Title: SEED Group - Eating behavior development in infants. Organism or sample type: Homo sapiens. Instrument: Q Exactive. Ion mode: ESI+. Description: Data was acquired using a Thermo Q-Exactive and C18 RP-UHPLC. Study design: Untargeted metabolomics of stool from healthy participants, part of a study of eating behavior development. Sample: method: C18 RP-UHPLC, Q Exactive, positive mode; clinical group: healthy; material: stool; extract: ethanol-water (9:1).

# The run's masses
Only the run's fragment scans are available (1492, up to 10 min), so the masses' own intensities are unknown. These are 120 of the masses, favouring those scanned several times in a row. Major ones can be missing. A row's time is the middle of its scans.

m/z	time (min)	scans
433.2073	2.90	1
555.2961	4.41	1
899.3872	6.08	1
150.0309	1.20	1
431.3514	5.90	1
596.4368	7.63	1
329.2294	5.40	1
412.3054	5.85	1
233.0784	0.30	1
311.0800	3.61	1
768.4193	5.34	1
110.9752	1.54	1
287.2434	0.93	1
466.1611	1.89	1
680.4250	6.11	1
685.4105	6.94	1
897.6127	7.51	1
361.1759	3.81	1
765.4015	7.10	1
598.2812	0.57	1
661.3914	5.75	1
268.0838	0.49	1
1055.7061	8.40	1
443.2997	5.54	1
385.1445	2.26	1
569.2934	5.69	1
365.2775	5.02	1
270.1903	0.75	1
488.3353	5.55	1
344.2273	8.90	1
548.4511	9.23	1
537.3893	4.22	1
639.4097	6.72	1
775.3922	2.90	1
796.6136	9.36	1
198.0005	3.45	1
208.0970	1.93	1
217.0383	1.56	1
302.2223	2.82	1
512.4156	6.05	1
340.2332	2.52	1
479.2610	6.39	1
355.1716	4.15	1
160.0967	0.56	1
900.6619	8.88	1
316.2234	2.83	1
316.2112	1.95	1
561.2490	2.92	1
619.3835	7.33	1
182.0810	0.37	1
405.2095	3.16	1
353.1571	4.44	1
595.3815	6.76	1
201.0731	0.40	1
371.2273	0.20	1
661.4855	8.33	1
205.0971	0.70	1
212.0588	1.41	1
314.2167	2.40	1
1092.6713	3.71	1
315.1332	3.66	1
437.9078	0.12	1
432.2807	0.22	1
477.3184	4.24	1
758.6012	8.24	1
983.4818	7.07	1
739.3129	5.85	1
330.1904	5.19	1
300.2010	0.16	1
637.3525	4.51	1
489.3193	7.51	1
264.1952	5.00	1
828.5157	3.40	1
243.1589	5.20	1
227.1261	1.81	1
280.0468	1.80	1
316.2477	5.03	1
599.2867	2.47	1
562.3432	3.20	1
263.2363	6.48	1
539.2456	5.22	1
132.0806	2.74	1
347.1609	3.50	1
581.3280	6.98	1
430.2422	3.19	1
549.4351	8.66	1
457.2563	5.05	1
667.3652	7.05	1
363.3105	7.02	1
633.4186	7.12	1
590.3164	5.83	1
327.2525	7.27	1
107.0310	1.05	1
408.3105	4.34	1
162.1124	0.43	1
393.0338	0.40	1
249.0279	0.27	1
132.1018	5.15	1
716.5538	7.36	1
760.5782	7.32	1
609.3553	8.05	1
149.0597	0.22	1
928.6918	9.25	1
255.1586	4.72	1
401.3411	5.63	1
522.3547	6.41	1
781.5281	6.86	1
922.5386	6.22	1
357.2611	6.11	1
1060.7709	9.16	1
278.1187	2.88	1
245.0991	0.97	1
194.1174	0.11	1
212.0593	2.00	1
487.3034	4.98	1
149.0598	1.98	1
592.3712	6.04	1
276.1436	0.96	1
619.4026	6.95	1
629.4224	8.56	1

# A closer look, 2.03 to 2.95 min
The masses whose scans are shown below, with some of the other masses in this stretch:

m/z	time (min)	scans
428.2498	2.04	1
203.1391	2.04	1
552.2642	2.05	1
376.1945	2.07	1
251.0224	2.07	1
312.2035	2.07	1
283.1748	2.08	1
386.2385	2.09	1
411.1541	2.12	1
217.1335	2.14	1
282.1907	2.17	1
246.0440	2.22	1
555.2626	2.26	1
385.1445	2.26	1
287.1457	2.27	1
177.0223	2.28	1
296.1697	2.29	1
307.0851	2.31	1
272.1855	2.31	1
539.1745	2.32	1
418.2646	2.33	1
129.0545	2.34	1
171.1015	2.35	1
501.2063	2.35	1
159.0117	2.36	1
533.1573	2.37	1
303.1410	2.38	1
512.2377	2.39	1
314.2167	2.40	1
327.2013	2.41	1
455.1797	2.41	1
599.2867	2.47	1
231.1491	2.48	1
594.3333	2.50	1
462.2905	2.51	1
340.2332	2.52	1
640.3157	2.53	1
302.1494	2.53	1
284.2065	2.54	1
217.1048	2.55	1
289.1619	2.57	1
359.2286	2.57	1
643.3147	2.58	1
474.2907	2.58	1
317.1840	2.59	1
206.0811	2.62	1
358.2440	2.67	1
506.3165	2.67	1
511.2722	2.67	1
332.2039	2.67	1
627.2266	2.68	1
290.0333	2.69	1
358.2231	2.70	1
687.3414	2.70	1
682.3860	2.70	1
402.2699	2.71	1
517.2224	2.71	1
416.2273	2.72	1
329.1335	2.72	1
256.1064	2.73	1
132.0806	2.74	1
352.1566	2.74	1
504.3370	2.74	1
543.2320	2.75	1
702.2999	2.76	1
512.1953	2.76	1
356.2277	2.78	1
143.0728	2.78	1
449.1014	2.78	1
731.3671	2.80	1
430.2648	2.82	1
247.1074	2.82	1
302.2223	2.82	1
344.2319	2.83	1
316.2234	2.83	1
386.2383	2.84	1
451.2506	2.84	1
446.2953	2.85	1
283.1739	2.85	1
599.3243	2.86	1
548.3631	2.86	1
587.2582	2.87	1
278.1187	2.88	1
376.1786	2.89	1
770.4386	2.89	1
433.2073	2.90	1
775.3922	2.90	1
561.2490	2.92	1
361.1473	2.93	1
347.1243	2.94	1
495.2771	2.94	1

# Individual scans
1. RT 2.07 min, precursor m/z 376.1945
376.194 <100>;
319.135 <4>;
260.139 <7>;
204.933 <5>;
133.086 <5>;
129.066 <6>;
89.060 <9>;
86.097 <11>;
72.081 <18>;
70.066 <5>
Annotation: Fragments with one fitting formula: 129.066 C5H9N2O2+, 89.060 C4H9O2+, 86.097 C5H12N+, 72.081 C4H10N+, 70.066 C4H8N+. Often a marker: 89.060 (polyethylene glycol unit), 86.097 (leucine or isoleucine immonium), 70.066 (proline immonium); isomers are possible. No formula scored well. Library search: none.

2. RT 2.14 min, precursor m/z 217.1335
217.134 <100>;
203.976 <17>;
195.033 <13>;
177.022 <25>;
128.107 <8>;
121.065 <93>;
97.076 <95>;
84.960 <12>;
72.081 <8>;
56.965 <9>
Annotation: Best ion formula, uncertain: C13H17N2O+.
Peak formulas, by exact mass: 72.081 C4H10N+; 97.076 C5H9N2+; 121.065 C8H9O+ loss of C5H8N2; 128.107 C7H14NO+ loss of C6H3N; 217.134 precursor

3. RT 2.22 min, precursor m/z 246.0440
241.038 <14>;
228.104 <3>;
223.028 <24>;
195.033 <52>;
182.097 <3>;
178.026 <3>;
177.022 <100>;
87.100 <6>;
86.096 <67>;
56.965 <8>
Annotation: Likely calcium adduct ion: CaC11H12NO3+.

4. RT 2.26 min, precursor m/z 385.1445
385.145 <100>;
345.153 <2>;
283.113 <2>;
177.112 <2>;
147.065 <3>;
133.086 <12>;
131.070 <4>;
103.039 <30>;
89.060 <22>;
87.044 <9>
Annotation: Likely magnesium adduct ion: MgC15H25N2O8+.

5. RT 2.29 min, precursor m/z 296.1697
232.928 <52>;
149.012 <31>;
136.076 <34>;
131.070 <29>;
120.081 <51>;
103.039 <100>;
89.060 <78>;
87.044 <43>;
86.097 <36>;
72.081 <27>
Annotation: Best ion formula, uncertain: C12H26NO7+.
Peak formulas, by exact mass: 87.044 C4H7O2+; 89.060 C4H9O2+; 103.039 C4H7O3+; 131.070 C6H11O3+

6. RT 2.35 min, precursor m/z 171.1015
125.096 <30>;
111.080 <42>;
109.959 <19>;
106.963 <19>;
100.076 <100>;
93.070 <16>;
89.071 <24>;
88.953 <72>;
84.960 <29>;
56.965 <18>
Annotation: Neutral losses: CH2O2 to 125.096, C2H4O2 to 111.080. Fragments with one fitting formula: 125.096 C8H13O+, 111.080 C7H11O+, 100.076 C5H10NO+, 93.070 C7H9+. No formula scored well. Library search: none.

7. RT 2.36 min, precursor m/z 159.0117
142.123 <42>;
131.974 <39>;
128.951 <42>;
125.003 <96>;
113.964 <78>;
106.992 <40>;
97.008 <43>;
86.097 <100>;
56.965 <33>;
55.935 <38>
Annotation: No formula scored well. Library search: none.

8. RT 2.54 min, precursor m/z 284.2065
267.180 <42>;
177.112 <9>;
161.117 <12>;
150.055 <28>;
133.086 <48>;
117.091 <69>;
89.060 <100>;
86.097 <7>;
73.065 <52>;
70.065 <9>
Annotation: [M+NH4]+ of C12H26O6; best candidate, uncertain: 3,6,9,12,15-Pentaoxaheptadecan-1-ol, CCOCCOCCOCCOCCOCCO. Likely class: Organooxygen compounds.
Ranked candidates for C12H26O6 [M+NH4]+: 61% 3,6,9,12,15-Pentaoxaheptadecan-1-ol, CCOCCOCCOCCOCCOCCO; 39% none of these
Peak formulas, by exact mass: 73.065 C4H9O+; 89.060 C4H9O2+; 117.091 C6H13O2+; 267.180 C12H27O6+ loss of NH3

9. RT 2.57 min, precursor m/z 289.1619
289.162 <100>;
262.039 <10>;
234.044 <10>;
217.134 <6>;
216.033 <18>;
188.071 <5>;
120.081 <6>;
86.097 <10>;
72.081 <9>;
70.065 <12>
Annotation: Elutes with scan 8, and the two masses fit one molecule, C12H26O6, as [M+NH4]+ there and [M+Na]+ here. Going by this scan only: Fragments with one fitting formula: 120.081 C8H10N+, 86.097 C5H12N+, 72.081 C4H10N+, 70.065 C4H8N+. Often a marker: 120.081 (phenylalanine immonium), 86.097 (leucine or isoleucine immonium), 70.065 (proline immonium); isomers are possible. No formula scored well. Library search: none.

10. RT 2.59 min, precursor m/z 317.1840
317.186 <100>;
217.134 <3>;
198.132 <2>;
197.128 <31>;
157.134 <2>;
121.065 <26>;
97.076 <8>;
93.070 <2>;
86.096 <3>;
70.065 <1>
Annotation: Fragments with one fitting formula: 157.134 C8H17N2O+, 121.065 C8H9O+, 97.076 C5H9N2+, 93.070 C7H9+, 86.096 C5H12N+. No formula scored well. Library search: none.

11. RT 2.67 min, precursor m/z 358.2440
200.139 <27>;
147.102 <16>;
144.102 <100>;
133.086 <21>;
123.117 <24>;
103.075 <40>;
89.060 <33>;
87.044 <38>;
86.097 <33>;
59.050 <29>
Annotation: Best ion formula, uncertain: C15H36NO8+.
Peak formulas, by exact mass: 59.050 C3H7O+; 87.044 C4H7O2+; 89.060 C4H9O2+; 103.075 C5H11O2+; 123.117 C9H15+; 147.102 C7H15O3+

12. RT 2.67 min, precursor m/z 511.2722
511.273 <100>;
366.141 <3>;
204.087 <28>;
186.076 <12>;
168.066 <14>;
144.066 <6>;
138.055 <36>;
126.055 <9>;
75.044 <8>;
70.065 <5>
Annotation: Fragments with one fitting formula: 168.066 C8H10NO3+, 144.066 C6H10NO3+, 138.055 C7H8NO2+, 126.055 C6H8NO2+, 75.044 C3H7O2+, 70.065 C4H8N+. No formula scored well. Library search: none.

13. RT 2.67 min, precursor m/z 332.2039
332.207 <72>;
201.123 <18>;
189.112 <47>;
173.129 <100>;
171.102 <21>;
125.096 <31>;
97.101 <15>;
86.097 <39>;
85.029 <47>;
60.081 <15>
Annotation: Fragments with one fitting formula: 173.129 C8H17N2O2+, 125.096 C8H13O+, 97.101 C7H13+, 86.097 C5H12N+, 85.029 C4H5O2+, 60.081 C3H10N+. Often a marker: 86.097 (leucine or isoleucine immonium), 85.029 (the acylcarnitine marker); isomers are possible. No formula scored well. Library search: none.

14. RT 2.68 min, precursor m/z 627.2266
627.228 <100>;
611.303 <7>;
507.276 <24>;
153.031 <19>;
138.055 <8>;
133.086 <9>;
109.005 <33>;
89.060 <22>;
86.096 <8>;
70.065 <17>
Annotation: Fragments with one fitting formula: 138.055 C7H8NO2+, 89.060 C4H9O2+, 86.096 C5H12N+, 70.065 C4H8N+. Often a marker: 89.060 (polyethylene glycol unit), 86.096 (leucine or isoleucine immonium), 70.065 (proline immonium); isomers are possible. No formula scored well. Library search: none.

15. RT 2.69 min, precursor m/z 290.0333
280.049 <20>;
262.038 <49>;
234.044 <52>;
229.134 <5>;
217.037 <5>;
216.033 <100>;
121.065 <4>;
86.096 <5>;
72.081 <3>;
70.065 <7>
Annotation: Likely calcium adduct ion: CaC12H12NO5+.

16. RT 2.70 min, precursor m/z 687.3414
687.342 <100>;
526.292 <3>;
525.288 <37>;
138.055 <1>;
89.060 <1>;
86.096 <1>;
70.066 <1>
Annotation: Likely formula C28H56O17 ([M+Na]+, ion C28H56NaO17+).
Ranked candidates for C28H56O17 [M+Na]+: 18% OCCOCCOCCOCCOCCOCCOCCOCCOCCOCCOCCOC1OC(CO)C(O)C(O)C1O (in silico); 82% none of these
Peak formulas, by exact mass: 525.288 C22H46NaO12+; 687.342 precursor

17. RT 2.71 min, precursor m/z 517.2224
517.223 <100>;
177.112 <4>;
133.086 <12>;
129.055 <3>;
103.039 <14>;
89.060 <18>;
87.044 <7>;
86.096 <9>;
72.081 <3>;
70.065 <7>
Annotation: Fragments with one fitting formula: 129.055 C6H9O3+, 103.039 C4H7O3+, 89.060 C4H9O2+, 87.044 C4H7O2+, 86.096 C5H12N+, 72.081 C4H10N+, 70.065 C4H8N+. Often a marker: 89.060 (polyethylene glycol unit), 86.096 (leucine or isoleucine immonium), 70.065 (proline immonium); isomers are possible. Candidate ion formulas, none certain: C19H37N2O14+ 0.30. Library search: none.

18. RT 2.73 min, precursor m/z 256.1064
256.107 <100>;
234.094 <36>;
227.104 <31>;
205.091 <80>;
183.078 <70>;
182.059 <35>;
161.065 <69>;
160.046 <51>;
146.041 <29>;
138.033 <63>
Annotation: No formula scored well. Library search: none.

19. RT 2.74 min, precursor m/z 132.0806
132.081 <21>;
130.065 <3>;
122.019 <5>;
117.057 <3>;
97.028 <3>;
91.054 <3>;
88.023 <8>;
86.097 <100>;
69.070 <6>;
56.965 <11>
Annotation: Composition C9H10N+; not identified further. Much of the strong signal is not assigned to this ion.

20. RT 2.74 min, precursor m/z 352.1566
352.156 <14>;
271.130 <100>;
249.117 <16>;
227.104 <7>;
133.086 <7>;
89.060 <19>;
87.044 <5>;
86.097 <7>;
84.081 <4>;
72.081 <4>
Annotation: Fragments with one fitting formula: 89.060 C4H9O2+, 87.044 C4H7O2+, 86.097 C5H12N+. Often a marker: 89.060 (polyethylene glycol unit); isomers are possible. No formula scored well. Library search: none.

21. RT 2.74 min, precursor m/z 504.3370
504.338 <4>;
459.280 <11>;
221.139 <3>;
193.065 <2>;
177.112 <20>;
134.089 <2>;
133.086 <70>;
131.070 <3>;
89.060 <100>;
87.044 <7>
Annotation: [M+NH4]+ of C22H46O11; best candidate, uncertain: CCOCCOCCOCCOCCOCCOCCOCCOCCOCCOCCO. Likely class: Organooxygen compounds.
Ranked candidates for C22H46O11 [M+NH4]+: 64% CCOCCOCCOCCOCCOCCOCCOCCOCCOCCOCCO; 3% OCCOCCOCCOCCOCCCCOCCOCCOCCOCCOCCO; 33% none of these
Peak formulas, by exact mass: 87.044 C4H7O2+; 89.060 C4H9O2+; 177.112 C8H17O4+; 459.280 C20H43O11+ loss of C2H7N; 504.338 precursor

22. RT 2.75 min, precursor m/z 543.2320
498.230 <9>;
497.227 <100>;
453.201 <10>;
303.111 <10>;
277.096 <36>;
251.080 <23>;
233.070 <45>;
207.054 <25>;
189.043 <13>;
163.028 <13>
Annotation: Best ion formula, uncertain: C26H36N2NaO9+. Another ion of the same compound would help confirm this.
Peak formulas, by exact mass: 251.080 C13H12N2NaO2+; 277.096 C15H14N2NaO2+; 303.111 C17H16N2NaO2+; 497.227 C25H34N2NaO7+ loss of CH2O2

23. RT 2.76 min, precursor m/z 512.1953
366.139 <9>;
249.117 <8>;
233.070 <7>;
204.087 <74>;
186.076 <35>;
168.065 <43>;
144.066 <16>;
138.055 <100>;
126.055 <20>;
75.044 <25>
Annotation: [M+H-H2O]+ of C20H35NO15; a weak lead is globo-H, CC(=O)NC1C(O)OC(CO)C(O)C1OC1OC(CO)C(O)C(O)C1OC1OC(C)C(O)C(O)C1O or something close to it. Likely class: Organooxygen compounds.
Ranked candidates for C20H35NO15 [M+H-H2O]+: 16% globo-H, CC(=O)NC1C(O)OC(CO)C(O)C1OC1OC(CO)C(O)C(O)C1OC1OC(C)C(O)C(O)C1O; 8% Glycan Le-X Trisaccharide, CC(=O)NC1C(O)OC(CO)C(OC2OC(CO)C(O)C(O)C2O)C1OC1OC(C)C(O)C(O)C1O; 6% Glycan Le-A Trisaccharide, CC(=O)NC1C(O)OC(CO)C(OC2OC(C)C(O)C(O)C2O)C1OC1OC(CO)C(O)C(O)C1O; 70% none of these
Peak formulas, by exact mass: 75.044 C3H7O2+; 126.055 C6H8NO2+; 138.055 C7H8NO2+; 144.066 C6H10NO3+; 168.065 C8H10NO3+; 186.076 C8H12NO4+; 204.087 C8H14NO5+; 366.139 C14H24NO10+

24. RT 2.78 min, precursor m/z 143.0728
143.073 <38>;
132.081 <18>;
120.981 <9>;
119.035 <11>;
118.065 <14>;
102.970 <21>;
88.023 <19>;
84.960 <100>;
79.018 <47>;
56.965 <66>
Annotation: No formula scored well. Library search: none.

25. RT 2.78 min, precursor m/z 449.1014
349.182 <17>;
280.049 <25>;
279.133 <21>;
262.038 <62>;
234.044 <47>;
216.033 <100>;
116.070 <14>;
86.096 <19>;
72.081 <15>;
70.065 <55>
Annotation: Candidate ion formulas, none certain: C20H21N2O8S+ 0.61. The first would be C20H20N2O8S as [M+H]+. Assuming C20H21N2O8S+: fragment formulas: 280.049 C9H14NO7S+, 262.038 C9H12NO6S+, 234.044 C8H12NO5S+, 216.033 C8H10NO4S+, 116.070 C5H10NO2+, 86.096 C5H12N+, 72.081 C4H10N+, 70.065 C4H8N+. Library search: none.

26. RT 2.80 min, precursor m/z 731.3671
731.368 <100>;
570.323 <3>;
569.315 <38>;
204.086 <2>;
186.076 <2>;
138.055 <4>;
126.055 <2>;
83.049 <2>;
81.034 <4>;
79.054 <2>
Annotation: Likely formula C30H60O18 ([M+Na]+, ion C30H60NaO18+). This scan alone may not settle the call.
Ranked candidates for C30H60O18 [M+Na]+: 10% OCCOCCOCCOCCOCCOCCOCCOCCOCCOCCOCCOCCOC1OC(CO)C(O)C(O)C1O (in silico); 90% none of these
Peak formulas, by exact mass: 79.054 C6H7+; 81.034 C5H5O+; 83.049 C5H7O+; 569.315 C24H50NaO13+; 731.368 precursor

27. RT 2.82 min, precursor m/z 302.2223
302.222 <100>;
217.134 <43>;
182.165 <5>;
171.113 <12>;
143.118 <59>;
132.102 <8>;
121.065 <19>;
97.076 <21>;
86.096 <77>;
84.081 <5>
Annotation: Fragments with one fitting formula: 143.118 C7H15N2O+, 121.065 C8H9O+, 97.076 C5H9N2+, 86.096 C5H12N+, 84.081 C5H10N+. Often a marker: 86.096 (leucine or isoleucine immonium); isomers are possible. Candidate ion formulas, none certain: C18H28N3O+ 0.47. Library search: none.

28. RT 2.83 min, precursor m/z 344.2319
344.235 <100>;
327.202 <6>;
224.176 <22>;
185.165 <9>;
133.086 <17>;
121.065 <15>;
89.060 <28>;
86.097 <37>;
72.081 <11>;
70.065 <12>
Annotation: Best ion formula, uncertain: C20H30N3O2+.
Peak formulas, by exact mass: 70.065 C4H8N+; 72.081 C4H10N+; 86.097 C5H12N+; 121.065 C8H9O+; 185.165 C10H21N2O+; 224.176 C12H22N3O+; 344.235 precursor

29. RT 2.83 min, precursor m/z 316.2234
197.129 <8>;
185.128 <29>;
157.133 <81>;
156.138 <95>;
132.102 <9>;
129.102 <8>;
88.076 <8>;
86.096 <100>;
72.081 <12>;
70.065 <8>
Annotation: [M+H]+ of C15H29N3O4; a weak lead is Ala-Leu-Ile, CCC(C)C(NC(=O)C(CC(C)C)NC(=O)C(C)N)C(=O)O or something close to it.
Peak formulas, by exact mass: 70.065 C4H8N+; 72.081 C4H10N+; 86.096 C5H12N+; 88.076 C4H10NO+; 129.102 C6H13N2O+; 132.102 C6H14NO2+; 156.138 C9H18NO+; 157.133 C8H17N2O+; 185.128 C9H17N2O2+; 197.129 C10H17N2O2+

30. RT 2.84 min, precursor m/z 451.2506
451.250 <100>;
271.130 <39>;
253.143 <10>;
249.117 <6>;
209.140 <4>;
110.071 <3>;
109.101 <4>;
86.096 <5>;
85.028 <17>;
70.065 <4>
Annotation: Fragments with one fitting formula: 110.071 C5H8N3+, 109.101 C8H13+, 86.096 C5H12N+, 85.028 C4H5O2+, 70.065 C4H8N+. Candidate ion formulas, none certain: C17H35N6O8+ 0.16. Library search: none.

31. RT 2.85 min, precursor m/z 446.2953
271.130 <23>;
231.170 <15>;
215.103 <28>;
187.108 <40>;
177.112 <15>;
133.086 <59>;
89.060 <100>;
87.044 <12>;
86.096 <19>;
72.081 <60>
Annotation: Best ion formula, uncertain: C19H44NO10+. Likely class: Organooxygen compounds.
Peak formulas, by exact mass: 87.044 C4H7O2+; 89.060 C4H9O2+; 177.112 C8H17O4+

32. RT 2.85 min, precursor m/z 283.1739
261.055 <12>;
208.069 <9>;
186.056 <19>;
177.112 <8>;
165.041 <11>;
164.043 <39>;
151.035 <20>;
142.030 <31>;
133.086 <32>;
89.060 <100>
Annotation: Likely Hexaethylene glycol, OCCOCCOCCOCCOCCOCCO (C12H26O7, [M+H]+). This scan alone may not settle the call.
Ranked candidates for C12H26O7 [M+H]+: 72% Hexaethylene glycol, OCCOCCOCCOCCOCCOCCO; 28% none of these
Peak formulas, by exact mass: 89.060 C4H9O2+; 177.112 C8H17O4+

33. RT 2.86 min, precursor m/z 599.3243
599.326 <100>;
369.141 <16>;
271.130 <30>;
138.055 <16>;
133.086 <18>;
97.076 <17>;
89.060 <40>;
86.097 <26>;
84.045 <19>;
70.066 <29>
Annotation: Fragments with one fitting formula: 138.055 C7H8NO2+, 97.076 C5H9N2+, 89.060 C4H9O2+, 86.097 C5H12N+, 84.045 C4H6NO+, 70.066 C4H8N+. Often a marker: 89.060 (polyethylene glycol unit), 86.097 (leucine or isoleucine immonium), 84.045 (glutamate or glutamine fragment); isomers are possible. Candidate ion formulas, none certain: C23H47N6O12+ 0.21. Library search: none.

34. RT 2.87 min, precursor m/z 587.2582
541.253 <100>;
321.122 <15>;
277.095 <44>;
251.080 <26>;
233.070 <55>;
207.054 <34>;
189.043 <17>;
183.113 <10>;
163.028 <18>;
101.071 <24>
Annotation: Neutral losses: CH2O2 to 541.253. Fragments with one fitting formula: 101.071 C4H9N2O+. No formula scored well. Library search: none.

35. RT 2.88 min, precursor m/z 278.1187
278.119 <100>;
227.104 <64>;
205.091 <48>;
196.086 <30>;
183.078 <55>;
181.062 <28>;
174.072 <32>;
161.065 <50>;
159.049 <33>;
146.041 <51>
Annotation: No formula scored well. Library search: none.

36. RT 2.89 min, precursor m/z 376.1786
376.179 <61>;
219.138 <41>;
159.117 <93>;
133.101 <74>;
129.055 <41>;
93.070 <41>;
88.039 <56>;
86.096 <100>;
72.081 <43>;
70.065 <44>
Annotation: Best ion formula, uncertain: C17H30NO6S+.
Peak formulas, by exact mass: 70.065 C4H8N+; 72.081 C4H10N+; 86.096 C5H12N+; 88.039 C3H6NO2+; 93.070 C7H9+; 129.055 C6H9O3+; 159.117 C12H15+; 219.138 C14H19O2+; 376.179 precursor

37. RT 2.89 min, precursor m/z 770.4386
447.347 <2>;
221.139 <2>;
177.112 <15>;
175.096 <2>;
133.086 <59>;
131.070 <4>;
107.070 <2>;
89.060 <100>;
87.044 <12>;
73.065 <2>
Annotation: Fragments with one fitting formula: 89.060 C4H9O2+, 87.044 C4H7O2+. Often a marker: 89.060 (polyethylene glycol unit); isomers are possible. No formula scored well. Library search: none.

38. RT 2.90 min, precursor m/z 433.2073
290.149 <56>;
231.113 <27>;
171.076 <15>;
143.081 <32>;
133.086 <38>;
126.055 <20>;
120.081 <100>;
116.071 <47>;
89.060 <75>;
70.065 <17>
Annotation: Best ion formula, uncertain: C21H29N4O6+.
Peak formulas, by exact mass: 70.065 C4H8N+; 116.071 C5H10NO2+; 120.081 C8H10N+; 126.055 C6H8NO2+; 143.081 C6H11N2O2+; 171.076 C7H11N2O3+; 231.113 C13H15N2O2+; 290.149 C15H20N3O3+

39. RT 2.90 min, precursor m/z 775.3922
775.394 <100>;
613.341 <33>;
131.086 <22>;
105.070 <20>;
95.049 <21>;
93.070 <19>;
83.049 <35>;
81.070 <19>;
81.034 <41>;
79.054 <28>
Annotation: Neutral losses: C6H10O5 to 613.341. Fragments with one fitting formula: 131.086 C10H11+, 105.070 C8H9+, 95.049 C6H7O+, 93.070 C7H9+, 83.049 C5H7O+, 81.070 C6H9+, 81.034 C5H5O+, 79.054 C6H7+. No formula scored well. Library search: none.

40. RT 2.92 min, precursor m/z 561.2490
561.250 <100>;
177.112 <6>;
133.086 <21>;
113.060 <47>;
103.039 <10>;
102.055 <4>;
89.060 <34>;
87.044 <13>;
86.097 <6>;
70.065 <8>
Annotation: Candidate ion formulas, none certain: C21H41N2O15+ 0.76. Assuming C21H41N2O15+: assigned product ions: 177.112 C8H17O4+, 113.060 C6H9O2+, 103.039 C4H7O3+, 102.055 C4H8NO2+, 89.060 C4H9O2+, 87.044 C4H7O2+, 86.097 C5H12N+, 70.065 C4H8N+. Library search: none.

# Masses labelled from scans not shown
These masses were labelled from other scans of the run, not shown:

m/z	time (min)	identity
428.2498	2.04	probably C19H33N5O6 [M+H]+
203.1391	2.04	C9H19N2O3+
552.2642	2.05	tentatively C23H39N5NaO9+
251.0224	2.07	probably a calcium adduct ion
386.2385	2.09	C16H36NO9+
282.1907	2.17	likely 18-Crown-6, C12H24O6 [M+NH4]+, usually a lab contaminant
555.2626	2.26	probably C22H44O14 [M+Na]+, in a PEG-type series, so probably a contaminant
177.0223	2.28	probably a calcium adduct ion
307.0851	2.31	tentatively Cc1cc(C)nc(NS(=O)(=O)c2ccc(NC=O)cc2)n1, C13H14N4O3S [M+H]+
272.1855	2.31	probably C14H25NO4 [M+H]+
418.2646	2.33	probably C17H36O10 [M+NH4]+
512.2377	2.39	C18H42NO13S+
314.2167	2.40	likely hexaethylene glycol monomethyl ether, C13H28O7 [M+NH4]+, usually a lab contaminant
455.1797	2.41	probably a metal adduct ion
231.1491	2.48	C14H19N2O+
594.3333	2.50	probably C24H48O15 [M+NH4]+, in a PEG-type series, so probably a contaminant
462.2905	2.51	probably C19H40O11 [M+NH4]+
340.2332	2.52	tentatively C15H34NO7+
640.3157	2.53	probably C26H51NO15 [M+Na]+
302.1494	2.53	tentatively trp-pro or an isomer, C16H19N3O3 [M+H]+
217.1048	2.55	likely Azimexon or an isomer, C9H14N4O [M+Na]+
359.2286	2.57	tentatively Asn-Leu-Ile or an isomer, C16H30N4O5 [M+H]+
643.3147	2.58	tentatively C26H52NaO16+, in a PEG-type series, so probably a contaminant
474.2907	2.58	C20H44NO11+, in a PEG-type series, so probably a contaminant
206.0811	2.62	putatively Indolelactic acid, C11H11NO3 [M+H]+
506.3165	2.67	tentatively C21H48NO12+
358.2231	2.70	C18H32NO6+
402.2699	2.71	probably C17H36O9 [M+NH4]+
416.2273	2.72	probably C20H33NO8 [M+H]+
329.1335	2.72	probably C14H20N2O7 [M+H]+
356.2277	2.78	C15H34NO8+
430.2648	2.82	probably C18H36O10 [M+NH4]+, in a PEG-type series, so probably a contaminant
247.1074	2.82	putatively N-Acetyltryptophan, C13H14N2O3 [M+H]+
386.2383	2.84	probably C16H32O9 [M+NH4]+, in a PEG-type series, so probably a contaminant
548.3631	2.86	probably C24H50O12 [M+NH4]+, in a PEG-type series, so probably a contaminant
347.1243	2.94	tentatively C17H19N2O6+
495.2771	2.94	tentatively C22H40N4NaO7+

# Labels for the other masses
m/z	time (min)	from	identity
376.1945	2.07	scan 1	not assigned
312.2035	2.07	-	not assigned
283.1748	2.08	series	probably an ethoxylated polymer, one of a series with steps of C2H4O
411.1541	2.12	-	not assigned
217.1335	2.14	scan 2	tentatively C13H17N2O+
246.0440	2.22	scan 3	probably a calcium adduct ion
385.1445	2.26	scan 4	probably a magnesium adduct ion
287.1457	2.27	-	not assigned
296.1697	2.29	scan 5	tentatively C12H26NO7+
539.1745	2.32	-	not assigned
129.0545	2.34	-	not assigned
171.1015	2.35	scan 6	not assigned
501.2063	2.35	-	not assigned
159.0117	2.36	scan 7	not assigned
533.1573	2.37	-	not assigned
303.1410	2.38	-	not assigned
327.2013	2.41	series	probably an ethoxylated polymer, one of a series with steps of C2H4O
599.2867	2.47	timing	probably [M+Na]+ of the molecule that gives 594.3333 (C24H48O15), in a PEG-type series, so probably a contaminant
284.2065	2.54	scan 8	tentatively 3,6,9,12,15-Pentaoxaheptadecan-1-ol, C12H26O6 [M+NH4]+, usually a lab contaminant
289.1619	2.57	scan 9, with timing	probably [M+Na]+ of the molecule that gives 284.2065 (tentatively 3,6,9,12,15-Pentaoxaheptadecan-1-ol), usually a lab contaminant
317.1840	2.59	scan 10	not assigned
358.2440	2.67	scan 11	tentatively C15H36NO8+
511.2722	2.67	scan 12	not assigned
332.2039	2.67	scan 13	not assigned
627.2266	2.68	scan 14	not assigned
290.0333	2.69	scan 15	probably a calcium adduct ion
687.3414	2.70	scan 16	probably C28H56O17 [M+Na]+, in a PEG-type series, so probably a contaminant
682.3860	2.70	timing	probably [M+NH4]+ of the molecule that gives 687.3414 (C28H56O17), in a PEG-type series, so probably a contaminant
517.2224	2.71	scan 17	not assigned
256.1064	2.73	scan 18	not assigned
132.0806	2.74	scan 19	probably C9H10N+ (the spectrum may be mixed)
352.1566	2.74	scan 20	not assigned
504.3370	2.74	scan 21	tentatively CCOCCOCCOCCOCCOCCOCCOCCOCCOCCOCCO, C22H46O11 [M+NH4]+, usually a lab contaminant
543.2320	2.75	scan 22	tentatively C26H36N2NaO9+
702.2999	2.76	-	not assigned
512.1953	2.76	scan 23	tentatively globo-H or an isomer, C20H35NO15 [M+H-H2O]+
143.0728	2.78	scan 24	not assigned
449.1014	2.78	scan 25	not assigned
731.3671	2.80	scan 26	probably C30H60O18 [M+Na]+, in a PEG-type series, so probably a contaminant
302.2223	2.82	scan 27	not assigned
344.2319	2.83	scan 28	tentatively C20H30N3O2+
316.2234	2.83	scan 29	tentatively Ala-Leu-Ile or an isomer, C15H29N3O4 [M+H]+
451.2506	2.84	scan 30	not assigned
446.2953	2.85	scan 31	tentatively C19H44NO10+
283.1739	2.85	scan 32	likely Hexaethylene glycol, C12H26O7 [M+H]+, usually a lab contaminant
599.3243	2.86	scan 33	not assigned
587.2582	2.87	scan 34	not assigned
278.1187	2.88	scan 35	not assigned
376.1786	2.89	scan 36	tentatively C17H30NO6S+
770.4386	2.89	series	probably an ethoxylated polymer, one of a series with steps of C2H4O
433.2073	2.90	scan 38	tentatively C21H29N4O6+
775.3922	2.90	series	probably an ethoxylated polymer, one of a series with steps of C2H4O
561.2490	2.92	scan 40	not assigned
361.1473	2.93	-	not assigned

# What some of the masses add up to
- At 2.50 min, 2 masses probably come from one molecule, C24H48O15, in a PEG-type series, so probably a contaminant: 594.3333 [M+NH4]+ and 599.2867 [M+Na]+.
- At 2.54 min, 2 masses probably come from one molecule, tentatively 3,6,9,12,15-Pentaoxaheptadecan-1-ol (C12H26O6), usually a lab contaminant: 284.2065 [M+NH4]+ and 289.1619 [M+Na]+.
- At 2.70 min, 2 masses probably come from one molecule, C28H56O17, in a PEG-type series, so probably a contaminant: 687.3414 [M+Na]+ and 682.3860 [M+NH4]+.